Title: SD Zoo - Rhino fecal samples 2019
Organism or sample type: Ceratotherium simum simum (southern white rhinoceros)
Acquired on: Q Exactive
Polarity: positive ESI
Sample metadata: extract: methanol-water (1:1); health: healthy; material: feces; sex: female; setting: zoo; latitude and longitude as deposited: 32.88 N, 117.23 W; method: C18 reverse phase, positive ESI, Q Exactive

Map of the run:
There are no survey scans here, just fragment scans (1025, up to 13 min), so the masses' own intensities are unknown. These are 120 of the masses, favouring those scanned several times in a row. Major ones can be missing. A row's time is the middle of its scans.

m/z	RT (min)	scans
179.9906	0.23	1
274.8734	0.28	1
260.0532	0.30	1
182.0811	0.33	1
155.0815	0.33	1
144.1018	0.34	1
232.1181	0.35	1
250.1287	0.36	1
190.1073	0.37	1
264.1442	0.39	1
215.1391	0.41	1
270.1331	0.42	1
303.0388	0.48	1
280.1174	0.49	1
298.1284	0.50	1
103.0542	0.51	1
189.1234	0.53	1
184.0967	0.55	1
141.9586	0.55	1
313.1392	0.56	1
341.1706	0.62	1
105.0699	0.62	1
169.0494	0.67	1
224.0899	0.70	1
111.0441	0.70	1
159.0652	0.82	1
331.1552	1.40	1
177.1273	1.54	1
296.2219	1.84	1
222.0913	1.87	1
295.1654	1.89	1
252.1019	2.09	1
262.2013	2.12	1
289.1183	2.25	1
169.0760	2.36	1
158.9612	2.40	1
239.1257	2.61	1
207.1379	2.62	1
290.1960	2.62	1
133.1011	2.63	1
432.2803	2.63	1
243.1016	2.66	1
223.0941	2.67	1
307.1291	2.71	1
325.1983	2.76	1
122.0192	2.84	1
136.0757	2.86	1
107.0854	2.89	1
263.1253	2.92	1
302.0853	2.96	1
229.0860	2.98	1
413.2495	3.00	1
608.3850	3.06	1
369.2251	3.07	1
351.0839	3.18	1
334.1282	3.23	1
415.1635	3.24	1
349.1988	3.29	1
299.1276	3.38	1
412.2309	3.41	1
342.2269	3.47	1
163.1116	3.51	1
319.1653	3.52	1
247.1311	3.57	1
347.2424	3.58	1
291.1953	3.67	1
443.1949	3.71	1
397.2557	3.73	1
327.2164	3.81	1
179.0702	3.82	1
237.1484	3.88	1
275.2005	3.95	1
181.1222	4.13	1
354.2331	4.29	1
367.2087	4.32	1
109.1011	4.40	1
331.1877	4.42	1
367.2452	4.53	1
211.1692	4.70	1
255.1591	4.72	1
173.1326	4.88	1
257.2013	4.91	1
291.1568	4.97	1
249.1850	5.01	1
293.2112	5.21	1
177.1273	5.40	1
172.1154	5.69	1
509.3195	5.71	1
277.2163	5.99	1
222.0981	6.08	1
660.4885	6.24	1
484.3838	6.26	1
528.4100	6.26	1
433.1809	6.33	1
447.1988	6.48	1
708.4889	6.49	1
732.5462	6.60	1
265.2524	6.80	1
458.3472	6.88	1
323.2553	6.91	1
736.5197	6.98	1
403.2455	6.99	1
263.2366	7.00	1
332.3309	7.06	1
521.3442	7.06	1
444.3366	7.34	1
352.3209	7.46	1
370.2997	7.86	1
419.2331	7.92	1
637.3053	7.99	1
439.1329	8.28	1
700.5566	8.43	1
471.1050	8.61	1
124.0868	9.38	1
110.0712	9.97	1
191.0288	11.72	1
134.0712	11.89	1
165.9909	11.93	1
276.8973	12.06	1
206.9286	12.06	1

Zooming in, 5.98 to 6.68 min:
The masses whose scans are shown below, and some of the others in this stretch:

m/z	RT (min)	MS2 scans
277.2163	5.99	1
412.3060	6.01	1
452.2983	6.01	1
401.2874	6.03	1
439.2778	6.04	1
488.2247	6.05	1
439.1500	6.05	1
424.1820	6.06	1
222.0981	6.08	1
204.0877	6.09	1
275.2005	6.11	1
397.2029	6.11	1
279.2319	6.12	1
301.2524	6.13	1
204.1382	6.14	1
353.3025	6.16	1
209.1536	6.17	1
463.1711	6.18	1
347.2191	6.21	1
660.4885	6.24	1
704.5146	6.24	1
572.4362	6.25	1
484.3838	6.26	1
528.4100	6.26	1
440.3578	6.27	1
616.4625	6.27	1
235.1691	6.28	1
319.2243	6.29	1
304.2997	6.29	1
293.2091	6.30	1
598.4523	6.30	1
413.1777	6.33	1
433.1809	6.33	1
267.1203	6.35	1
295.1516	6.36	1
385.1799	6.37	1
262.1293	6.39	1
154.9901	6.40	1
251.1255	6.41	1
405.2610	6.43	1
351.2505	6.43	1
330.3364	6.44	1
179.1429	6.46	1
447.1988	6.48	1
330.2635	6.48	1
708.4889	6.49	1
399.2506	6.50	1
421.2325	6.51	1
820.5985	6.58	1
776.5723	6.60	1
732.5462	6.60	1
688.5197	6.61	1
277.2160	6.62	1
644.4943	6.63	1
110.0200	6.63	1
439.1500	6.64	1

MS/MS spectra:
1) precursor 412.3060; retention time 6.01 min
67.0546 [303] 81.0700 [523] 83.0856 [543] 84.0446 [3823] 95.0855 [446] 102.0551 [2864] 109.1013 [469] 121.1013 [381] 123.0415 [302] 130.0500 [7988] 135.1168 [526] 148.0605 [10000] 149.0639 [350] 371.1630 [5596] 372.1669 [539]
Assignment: A weak lead: FA 18:1 amide of glutamic acid, C23H41NO5, [M+H]+.
Peak formulas, by exact mass:
81.0700: C6H9+
83.0856: C6H11+
84.0446: C4H6NO+
95.0855: C7H11+
102.0551: C4H8NO2+
109.1013: C8H13+
130.0500: C5H8NO3+
135.1168: C10H15+
148.0605: C5H10NO4+

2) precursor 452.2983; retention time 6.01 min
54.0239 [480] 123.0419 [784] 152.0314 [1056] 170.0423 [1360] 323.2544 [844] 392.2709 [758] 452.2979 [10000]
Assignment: Ion formula probably C23H43NNaO6+.
Chance of each structure for C23H43NO6 [M+Na]+:
0.27 2-(12-hydroxyoctadecanoylamino)pentanedioic acid, CCCCCCC(O)CCCCCCCCCCC(=O)NC(CCC(=O)O)C(=O)O
0.14 2-(18-hydroxyoctadecanoylamino)pentanedioic acid, O=C(O)CCC(NC(=O)CCCCCCCCCCCCCCCCCO)C(=O)O
0.03 CCCCCCCCCCCCCCCCC(O)C(=O)NC(CCC(=O)O)C(=O)O (in silico)
0.56 other
Peak formulas, by exact mass:
123.0419: C5H8NaO2+
152.0314: C5H7NNaO3+
170.0423: C5H9NNaO4+
452.2979: precursor

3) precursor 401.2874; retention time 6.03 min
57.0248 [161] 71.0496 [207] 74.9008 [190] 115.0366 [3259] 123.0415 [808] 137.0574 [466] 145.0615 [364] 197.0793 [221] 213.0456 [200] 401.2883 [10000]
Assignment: Ion formula probably C20H42NaO6+.
Peak formulas, by exact mass:
71.0496: C4H7O+
115.0366: C3H8NaO3+
401.2883: precursor

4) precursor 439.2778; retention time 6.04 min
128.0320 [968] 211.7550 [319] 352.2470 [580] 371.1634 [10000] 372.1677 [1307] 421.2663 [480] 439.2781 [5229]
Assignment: Ion formula probably C21H40N2NaO6+. A better scan would help confirm this. Much of the strong signal is not assigned to this ion.

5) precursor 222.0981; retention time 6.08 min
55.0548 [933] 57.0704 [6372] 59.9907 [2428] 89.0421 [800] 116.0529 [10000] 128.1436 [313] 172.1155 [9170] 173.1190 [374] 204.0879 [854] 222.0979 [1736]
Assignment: [M+H]+ of C9H19NOS2; best candidate, uncertain: hydroxy N,N-dibutylcarbamodithioate, CCCCN(CCCC)C(=S)SO. Likely class: Organonitrogen compounds.
Chance of each structure for C9H19NOS2 [M+H]+:
0.60 hydroxy N,N-dibutylcarbamodithioate, CCCCN(CCCC)C(=S)SO
0.40 other
Peak formulas, by exact mass:
55.0548: C4H7+
57.0704: C4H9+
59.9907: CH2NS+
89.0421: C4H9S+
116.0529: C5H10NS+
172.1155: C9H18NS+ loss of H2OS
204.0879: C9H18NS2+ loss of H2O
222.0979: precursor

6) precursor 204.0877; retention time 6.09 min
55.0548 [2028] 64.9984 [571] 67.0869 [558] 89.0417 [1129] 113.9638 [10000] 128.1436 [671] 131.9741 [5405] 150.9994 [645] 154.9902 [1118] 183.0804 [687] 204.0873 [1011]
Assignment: Ion formula probably C9H18NS2+. Another ion of the same compound would help confirm this. Much of the strong signal is not assigned to this ion.

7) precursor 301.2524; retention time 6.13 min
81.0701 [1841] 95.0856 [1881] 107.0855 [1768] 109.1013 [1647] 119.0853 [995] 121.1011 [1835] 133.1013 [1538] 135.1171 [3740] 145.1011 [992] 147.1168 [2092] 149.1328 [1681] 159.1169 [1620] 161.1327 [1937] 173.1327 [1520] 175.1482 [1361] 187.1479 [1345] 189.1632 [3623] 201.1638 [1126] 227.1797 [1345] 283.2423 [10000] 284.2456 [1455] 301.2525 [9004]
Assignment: Ion formula C21H33O+; adduct and structure open. Likely class: Steroids and steroid derivatives.
Peak formulas, by exact mass:
81.0701: C6H9+
95.0856: C7H11+
107.0855: C8H11+
109.1013: C8H13+
119.0853: C9H11+
121.1011: C9H13+
133.1013: C10H13+
135.1171: C10H15+
145.1011: C11H13+
147.1168: C11H15+
149.1328: C11H17+
159.1169: C12H15+
161.1327: C12H17+
173.1327: C13H17+
175.1482: C13H19+
187.1479: C14H19+
189.1632: C14H21+
201.1638: C15H21+
227.1797: C17H23+ loss of C4H10O
283.2423: C21H31+ loss of H2O
301.2525: precursor

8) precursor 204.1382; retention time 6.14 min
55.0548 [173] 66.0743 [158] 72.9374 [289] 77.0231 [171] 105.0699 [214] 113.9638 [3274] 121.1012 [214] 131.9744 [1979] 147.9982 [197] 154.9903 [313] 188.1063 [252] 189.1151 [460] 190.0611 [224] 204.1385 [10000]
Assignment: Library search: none. Formula: undetermined. Small ions: 121.1012 C9H13+, 105.0699 C8H9+.

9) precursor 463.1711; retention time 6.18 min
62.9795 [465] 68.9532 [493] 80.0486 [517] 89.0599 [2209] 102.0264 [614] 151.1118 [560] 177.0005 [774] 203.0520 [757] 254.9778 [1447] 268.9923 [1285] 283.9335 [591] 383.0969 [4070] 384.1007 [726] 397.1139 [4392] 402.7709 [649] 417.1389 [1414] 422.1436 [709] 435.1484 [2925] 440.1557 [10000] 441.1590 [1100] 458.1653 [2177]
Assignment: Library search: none. Formula: undetermined. Small ions: 151.1118 C10H15O+, 89.0599 C4H9O2+. Possible markers: 89.0599 (polyethylene glycol unit).

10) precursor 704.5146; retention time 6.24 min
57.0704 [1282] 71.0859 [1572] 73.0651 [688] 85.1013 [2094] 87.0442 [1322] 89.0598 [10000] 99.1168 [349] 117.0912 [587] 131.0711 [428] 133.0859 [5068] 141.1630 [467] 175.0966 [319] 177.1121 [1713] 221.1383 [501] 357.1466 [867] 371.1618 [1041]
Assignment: [M+NH4]+ of C34H70O13; a weak lead is CCCCCCCCCCOCCOCCOCCOCCOCCOCCOCCOCCOCCOCCOCCOCCO or something close to it. Likely class: Organooxygen compounds.
Peak formulas, by exact mass:
57.0704: C4H9+
71.0859: C5H11+
73.0651: C4H9O+
85.1013: C6H13+
87.0442: C4H7O2+
89.0598: C4H9O2+
117.0912: C6H13O2+
131.0711: C6H11O3+
133.0859: C6H13O3+
141.1630: C10H21+
177.1121: C8H17O4+
221.1383: C10H21O5+

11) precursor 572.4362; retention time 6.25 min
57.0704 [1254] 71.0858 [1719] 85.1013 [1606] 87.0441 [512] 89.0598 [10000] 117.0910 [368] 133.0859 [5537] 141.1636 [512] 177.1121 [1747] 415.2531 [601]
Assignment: [M+NH4]+ of C28H58O10; a weak lead is CCCCCCCCCCOCCOCCOCCOCCOCCOCCOCCOCCOCCO or something close to it. Likely class: Organooxygen compounds.
Peak formulas, by exact mass:
57.0704: C4H9+
71.0858: C5H11+
85.1013: C6H13+
87.0441: C4H7O2+
89.0598: C4H9O2+
133.0859: C6H13O3+
141.1636: C10H21+
177.1121: C8H17O4+
415.2531: C18H39O10+

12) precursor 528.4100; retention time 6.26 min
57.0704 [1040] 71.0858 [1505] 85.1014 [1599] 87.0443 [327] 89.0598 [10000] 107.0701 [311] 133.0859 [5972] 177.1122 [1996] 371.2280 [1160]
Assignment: [M+NH4]+ of C26H54O9; probably CCCCCCCCCCOCCOCCOCCOCCOCCOCCOCCOCCO or a near isomer. Likely class: Organooxygen compounds.
Peak formulas, by exact mass:
57.0704: C4H9+
71.0858: C5H11+
85.1014: C6H13+
89.0598: C4H9O2+
133.0859: C6H13O3+
177.1122: C8H17O4+
371.2280: C16H35O9+

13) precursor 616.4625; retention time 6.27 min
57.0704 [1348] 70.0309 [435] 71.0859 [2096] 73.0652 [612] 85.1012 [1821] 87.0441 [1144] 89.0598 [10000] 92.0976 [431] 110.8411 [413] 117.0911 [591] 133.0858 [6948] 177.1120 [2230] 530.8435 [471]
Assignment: C30H66NO11+; most likely C30H62O11 as [M+NH4]+. No structure assigned. Likely class: Organooxygen compounds.
Chance of each structure for C30H62O11 [M+NH4]+:
0.46 CCCCCCCCCCOCCOCCOCCOCCOCCOCCOCCOCCOCCOCCO
0.54 other
Peak formulas, by exact mass:
57.0704: C4H9+
71.0859: C5H11+
73.0652: C4H9O+
85.1012: C6H13+
87.0441: C4H7O2+
89.0598: C4H9O2+
117.0911: C6H13O2+
133.0858: C6H13O3+
177.1120: C8H17O4+

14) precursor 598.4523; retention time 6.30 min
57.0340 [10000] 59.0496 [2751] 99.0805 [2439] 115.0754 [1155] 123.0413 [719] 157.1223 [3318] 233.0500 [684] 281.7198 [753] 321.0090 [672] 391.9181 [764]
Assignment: C30H64NO10+; most likely C30H60O10 as [M+NH4]+. No structure assigned. Likely class: Organooxygen compounds.
Chance of each structure for C30H60O10 [M+NH4]+:
0.18 C=CCOCC(C)OCC(C)OCC(C)OCC(C)OCC(C)OCC(C)OCC(C)OCC(C)OCC(C)O (in silico)
0.05 C=CCOC(C)COC(C)COC(C)COC(C)COC(C)COC(C)COC(C)COC(C)COC(C)CO (in silico)
0.77 other
Peak formulas, by exact mass:
57.0340: C3H5O+
59.0496: C3H7O+
99.0805: C6H11O+
115.0754: C6H11O2+
157.1223: C9H17O2+

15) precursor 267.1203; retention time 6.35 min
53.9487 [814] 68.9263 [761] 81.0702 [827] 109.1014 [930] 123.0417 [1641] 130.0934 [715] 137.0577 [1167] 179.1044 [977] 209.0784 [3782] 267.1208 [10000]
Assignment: Ion formula probably C12H20NaO5+.
Chance of each structure for C12H20O5 [M+Na]+:
0.14 diethyl 2-butyl-3-oxobutanedioate, CCCCC(C(=O)OCC)C(=O)C(=O)OCC
0.06 COC(=O)CC1OC(C)(C)OC(C(C)=O)C1C
0.80 other
Peak formulas, by exact mass:
81.0702: C6H9+
109.1014: C8H13+
123.0417: C5H8NaO2+
137.0577: C6H10NaO2+
179.1044: C9H16NaO2+ loss of C3H4O3
209.0784: C9H14NaO4+ loss of C3H6O
267.1208: precursor

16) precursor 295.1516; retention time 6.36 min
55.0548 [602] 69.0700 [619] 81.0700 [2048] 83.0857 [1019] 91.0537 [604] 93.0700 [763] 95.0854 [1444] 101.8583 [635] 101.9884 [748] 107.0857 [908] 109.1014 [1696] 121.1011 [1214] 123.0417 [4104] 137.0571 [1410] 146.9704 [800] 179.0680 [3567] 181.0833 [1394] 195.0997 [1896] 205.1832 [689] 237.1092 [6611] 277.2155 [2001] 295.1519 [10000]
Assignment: C14H24NaO5+; most likely C14H24O5 as [M+Na]+. No structure assigned.
Peak formulas, by exact mass:
55.0548: C4H7+
69.0700: C5H9+
81.0700: C6H9+
83.0857: C6H11+
91.0537: C7H7+
93.0700: C7H9+
95.0854: C7H11+
107.0857: C8H11+
109.1014: C8H13+
121.1011: C9H13+
123.0417: C5H8NaO2+
137.0571: C6H10NaO2+
179.0680: C8H12NaO3+
181.0833: C8H14NaO3+
195.0997: C9H16NaO3+
237.1092: C11H18NaO4+ loss of C3H6O
295.1519: precursor

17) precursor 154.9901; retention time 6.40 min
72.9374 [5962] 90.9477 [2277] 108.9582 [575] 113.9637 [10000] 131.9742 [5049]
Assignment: Reads as inorganic or metal-containing ion.

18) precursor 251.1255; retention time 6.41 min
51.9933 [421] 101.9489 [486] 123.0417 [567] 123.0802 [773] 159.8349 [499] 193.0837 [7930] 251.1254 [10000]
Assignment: C12H20NaO4+; most likely C12H20O4 as [M+Na]+. No structure assigned.
Peak formulas, by exact mass:
123.0417: C5H8NaO2+
123.0802: C8H11O+
193.0837: C9H14NaO3+ loss of C3H6O
251.1254: precursor

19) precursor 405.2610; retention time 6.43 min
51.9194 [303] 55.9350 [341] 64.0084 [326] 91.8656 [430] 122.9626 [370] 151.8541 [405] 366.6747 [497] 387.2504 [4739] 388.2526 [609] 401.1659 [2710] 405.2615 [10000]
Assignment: [M+Na]+ of C22H38O5; best candidate, uncertain: misoprostol, CCCCC(C)(O)CC=CC1C(O)CC(=O)C1CCCCCCC(=O)OC.
Chance of each structure for C22H38O5 [M+Na]+:
0.52 misoprostol, CCCCC(C)(O)CC=CC1C(O)CC(=O)C1CCCCCCC(=O)OC
0.48 other
Peak formulas, by exact mass:
387.2504: C22H36NaO4+ loss of H2O
405.2615: precursor

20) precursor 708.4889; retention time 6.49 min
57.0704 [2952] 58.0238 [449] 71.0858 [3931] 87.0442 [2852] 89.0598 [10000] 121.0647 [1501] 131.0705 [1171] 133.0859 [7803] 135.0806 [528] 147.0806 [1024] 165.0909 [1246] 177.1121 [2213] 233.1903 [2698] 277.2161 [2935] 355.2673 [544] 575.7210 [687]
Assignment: Likely Octoxynol-11, CC(C)(C)CC(C)(C)c1ccc(OCCOCCOCCOCCOCCOCCOCCOCCOCCOCCOCCO)cc1 (C36H66O12, [M+NH4]+). Likely class: Benzene and substituted derivatives.
Chance of each structure for C36H66O12 [M+NH4]+:
0.74 Octoxynol-11, CC(C)(C)CC(C)(C)c1ccc(OCCOCCOCCOCCOCCOCCOCCOCCOCCOCCOCCO)cc1
0.03 CCCCCCCCc1ccc(OCCOCCOCCOCCOCCOCCOCCOCCOCCOCCOCCO)cc1
0.23 other
Peak formulas, by exact mass:
57.0704: C4H9+
71.0858: C5H11+
87.0442: C4H7O2+
89.0598: C4H9O2+
121.0647: C8H9O+
131.0705: C6H11O3+
133.0859: C6H13O3+
135.0806: C9H11O+
147.0806: C10H11O+
165.0909: C10H13O2+
177.1121: C8H17O4+
233.1903: C16H25O+
277.2161: C18H29O2+

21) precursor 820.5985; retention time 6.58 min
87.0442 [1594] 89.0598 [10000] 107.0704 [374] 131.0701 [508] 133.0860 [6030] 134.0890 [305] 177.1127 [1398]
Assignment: Ion formula probably C40H86NO15+.
Chance of each structure for C40H82O15 [M+NH4]+:
0.50 CCCCCCCCCCCCOCCOCCOCCOCCOCCOCCOCCOCCOCCOCCOCCOCCOCCOCCO
0.50 other
Peak formulas, by exact mass:
87.0442: C4H7O2+
89.0598: C4H9O2+
131.0701: C6H11O3+
133.0860: C6H13O3+
177.1127: C8H17O4+

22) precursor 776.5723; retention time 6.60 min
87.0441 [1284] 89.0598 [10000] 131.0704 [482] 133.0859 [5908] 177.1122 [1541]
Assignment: Ion formula probably C38H82NO14+. Likely class: Organooxygen compounds.
Chance of each structure for C38H78O14 [M+NH4]+:
0.42 CCCCCCCCCCCCOCCOCCOCCOCCOCCOCCOCCOCCOCCOCCOCCOCCOCCO
0.58 other
Peak formulas, by exact mass:
87.0441: C4H7O2+
89.0598: C4H9O2+
131.0704: C6H11O3+
133.0859: C6H13O3+
177.1122: C8H17O4+

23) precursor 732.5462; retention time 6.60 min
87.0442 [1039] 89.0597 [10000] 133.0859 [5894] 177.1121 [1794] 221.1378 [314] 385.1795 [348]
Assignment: [M+NH4]+ of C36H74O13; a weak lead is CCCCCCCCCCCCOCCOCCOCCOCCOCCOCCOCCOCCOCCOCCOCCOCCO or something close to it. Likely class: Organooxygen compounds.
Peak formulas, by exact mass:
87.0442: C4H7O2+
89.0597: C4H9O2+
133.0859: C6H13O3+
177.1121: C8H17O4+

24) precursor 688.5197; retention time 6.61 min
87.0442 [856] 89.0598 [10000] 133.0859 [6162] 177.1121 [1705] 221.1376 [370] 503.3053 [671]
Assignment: C34H74NO12+; most likely C34H70O12 as [M+NH4]+. No structure assigned. Likely class: Organooxygen compounds.
Chance of each structure for C34H70O12 [M+NH4]+:
0.36 CCCCCCCCCCCCOCCOCCOCCOCCOCCOCCOCCOCCOCCOCCOCCO
0.04 CCCCCCCCCCC(C)OCCOCCOCCOCCOCCOCCOCCOCCOCCOCCOCCO (in silico)
0.60 other
Peak formulas, by exact mass:
87.0442: C4H7O2+
89.0598: C4H9O2+
133.0859: C6H13O3+
177.1121: C8H17O4+
503.3053: C22H47O12+

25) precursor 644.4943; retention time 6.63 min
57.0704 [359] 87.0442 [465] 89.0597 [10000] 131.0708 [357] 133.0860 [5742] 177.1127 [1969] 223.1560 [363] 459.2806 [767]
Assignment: C32H70NO11+; most likely C32H66O11 as [M+NH4]+. No structure assigned. Likely class: Organooxygen compounds.
Chance of each structure for C32H66O11 [M+NH4]+:
0.37 CCCCCCCCCCCCOCCOCCOCCOCCOCCOCCOCCOCCOCCOCCO
0.06 CC(C)CC(C)CC(CC(C)C)OCCOCCOCCOCCOCCOCCOCCOCCOCCOCCO
0.04 CCCCCCCCCCC(C)OCCOCCOCCOCCOCCOCCOCCOCCOCCOCCO (in silico)
0.53 other
Peak formulas, by exact mass:
87.0442: C4H7O2+
89.0597: C4H9O2+
133.0860: C6H13O3+
177.1127: C8H17O4+
459.2806: C20H43O11+

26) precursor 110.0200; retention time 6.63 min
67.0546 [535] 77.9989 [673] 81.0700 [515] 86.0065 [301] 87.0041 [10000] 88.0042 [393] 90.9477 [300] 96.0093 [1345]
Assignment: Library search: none. Formula: undetermined.

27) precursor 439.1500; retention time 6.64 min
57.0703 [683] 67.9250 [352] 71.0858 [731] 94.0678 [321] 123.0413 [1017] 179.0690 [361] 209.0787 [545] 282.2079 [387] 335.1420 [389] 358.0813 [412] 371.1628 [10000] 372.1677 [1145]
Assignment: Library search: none. Formula: undetermined. Small ions: 71.0858 C5H11+, 57.0703 C4H9+.

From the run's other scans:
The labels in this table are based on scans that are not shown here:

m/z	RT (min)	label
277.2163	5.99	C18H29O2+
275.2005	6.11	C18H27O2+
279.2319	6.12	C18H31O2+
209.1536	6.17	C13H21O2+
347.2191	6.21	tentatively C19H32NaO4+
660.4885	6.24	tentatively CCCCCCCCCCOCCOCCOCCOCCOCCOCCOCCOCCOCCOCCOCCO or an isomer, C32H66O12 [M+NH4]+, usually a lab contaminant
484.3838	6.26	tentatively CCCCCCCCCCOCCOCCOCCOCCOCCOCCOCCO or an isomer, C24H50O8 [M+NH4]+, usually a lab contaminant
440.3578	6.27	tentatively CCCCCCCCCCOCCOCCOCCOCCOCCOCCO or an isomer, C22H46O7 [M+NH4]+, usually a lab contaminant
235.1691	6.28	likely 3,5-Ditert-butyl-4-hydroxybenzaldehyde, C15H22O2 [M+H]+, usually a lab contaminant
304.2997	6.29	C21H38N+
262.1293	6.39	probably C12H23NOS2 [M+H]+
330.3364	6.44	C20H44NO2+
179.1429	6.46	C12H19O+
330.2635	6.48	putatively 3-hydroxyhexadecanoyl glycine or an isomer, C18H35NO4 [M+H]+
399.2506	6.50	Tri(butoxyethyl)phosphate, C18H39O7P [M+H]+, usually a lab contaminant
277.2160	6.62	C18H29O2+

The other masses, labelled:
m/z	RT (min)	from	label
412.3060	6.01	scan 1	tentatively FA 18:1 amide of glutamic acid, C23H41NO5 [M+H]+
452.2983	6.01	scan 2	tentatively C23H43NNaO6+
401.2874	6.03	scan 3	tentatively C20H42NaO6+
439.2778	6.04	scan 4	tentatively C21H40N2NaO6+ (the spectrum may be mixed)
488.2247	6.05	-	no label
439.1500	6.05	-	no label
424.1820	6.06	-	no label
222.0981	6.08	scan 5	tentatively hydroxy N,N-dibutylcarbamodithioate, C9H19NOS2 [M+H]+, usually a lab contaminant
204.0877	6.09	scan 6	tentatively C9H18NS2+ (the spectrum may be mixed)
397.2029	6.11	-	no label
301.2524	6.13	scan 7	C21H33O+
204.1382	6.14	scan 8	no label
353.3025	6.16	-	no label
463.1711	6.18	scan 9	no label
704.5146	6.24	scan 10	tentatively CCCCCCCCCCOCCOCCOCCOCCOCCOCCOCCOCCOCCOCCOCCOCCO or an isomer, C34H70O13 [M+NH4]+, usually a lab contaminant
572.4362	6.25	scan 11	tentatively CCCCCCCCCCOCCOCCOCCOCCOCCOCCOCCOCCOCCO or an isomer, C28H58O10 [M+NH4]+, usually a lab contaminant
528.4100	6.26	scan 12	likely CCCCCCCCCCOCCOCCOCCOCCOCCOCCOCCOCCO or an isomer, C26H54O9 [M+NH4]+, usually a lab contaminant
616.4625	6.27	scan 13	probably C30H62O11 [M+NH4]+, in a PEG-type series, so probably a contaminant
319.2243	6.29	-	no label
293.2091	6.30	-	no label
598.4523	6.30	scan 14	probably C30H60O10 [M+NH4]+
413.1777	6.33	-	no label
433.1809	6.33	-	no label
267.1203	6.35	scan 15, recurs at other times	tentatively C12H20NaO5+ (perhaps background, or a peak's tail)
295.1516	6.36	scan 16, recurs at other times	probably C14H24O5 [M+Na]+ (perhaps background, or a peak's tail)
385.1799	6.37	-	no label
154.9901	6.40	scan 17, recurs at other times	probably an inorganic or metal-containing ion (perhaps background, or a peak's tail)
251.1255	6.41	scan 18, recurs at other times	probably C12H20O4 [M+Na]+ (perhaps background, or a peak's tail)
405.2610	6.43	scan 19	tentatively misoprostol, C22H38O5 [M+Na]+
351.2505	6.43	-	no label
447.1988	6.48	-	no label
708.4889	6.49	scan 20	likely Octoxynol-11, C36H66O12 [M+NH4]+, usually a lab contaminant
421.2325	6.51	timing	probably [M+Na]+ of the molecule that gives 399.2506 (Tri(butoxyethyl)phosphate), usually a lab contaminant
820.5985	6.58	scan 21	tentatively C40H86NO15+
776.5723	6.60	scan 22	tentatively C38H82NO14+
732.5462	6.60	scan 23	tentatively CCCCCCCCCCCCOCCOCCOCCOCCOCCOCCOCCOCCOCCOCCOCCOCCO or an isomer, C36H74O13 [M+NH4]+, usually a lab contaminant
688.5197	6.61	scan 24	probably C34H70O12 [M+NH4]+
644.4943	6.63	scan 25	probably C32H66O11 [M+NH4]+
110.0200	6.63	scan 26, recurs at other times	no label (perhaps background, or a peak's tail)
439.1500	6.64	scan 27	no label

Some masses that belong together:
- At 6.50 min, 2 masses probably come from one molecule, Tri(butoxyethyl)phosphate (C18H39O7P), usually a lab contaminant: 399.2506 [M+H]+ and 421.2325 [M+Na]+.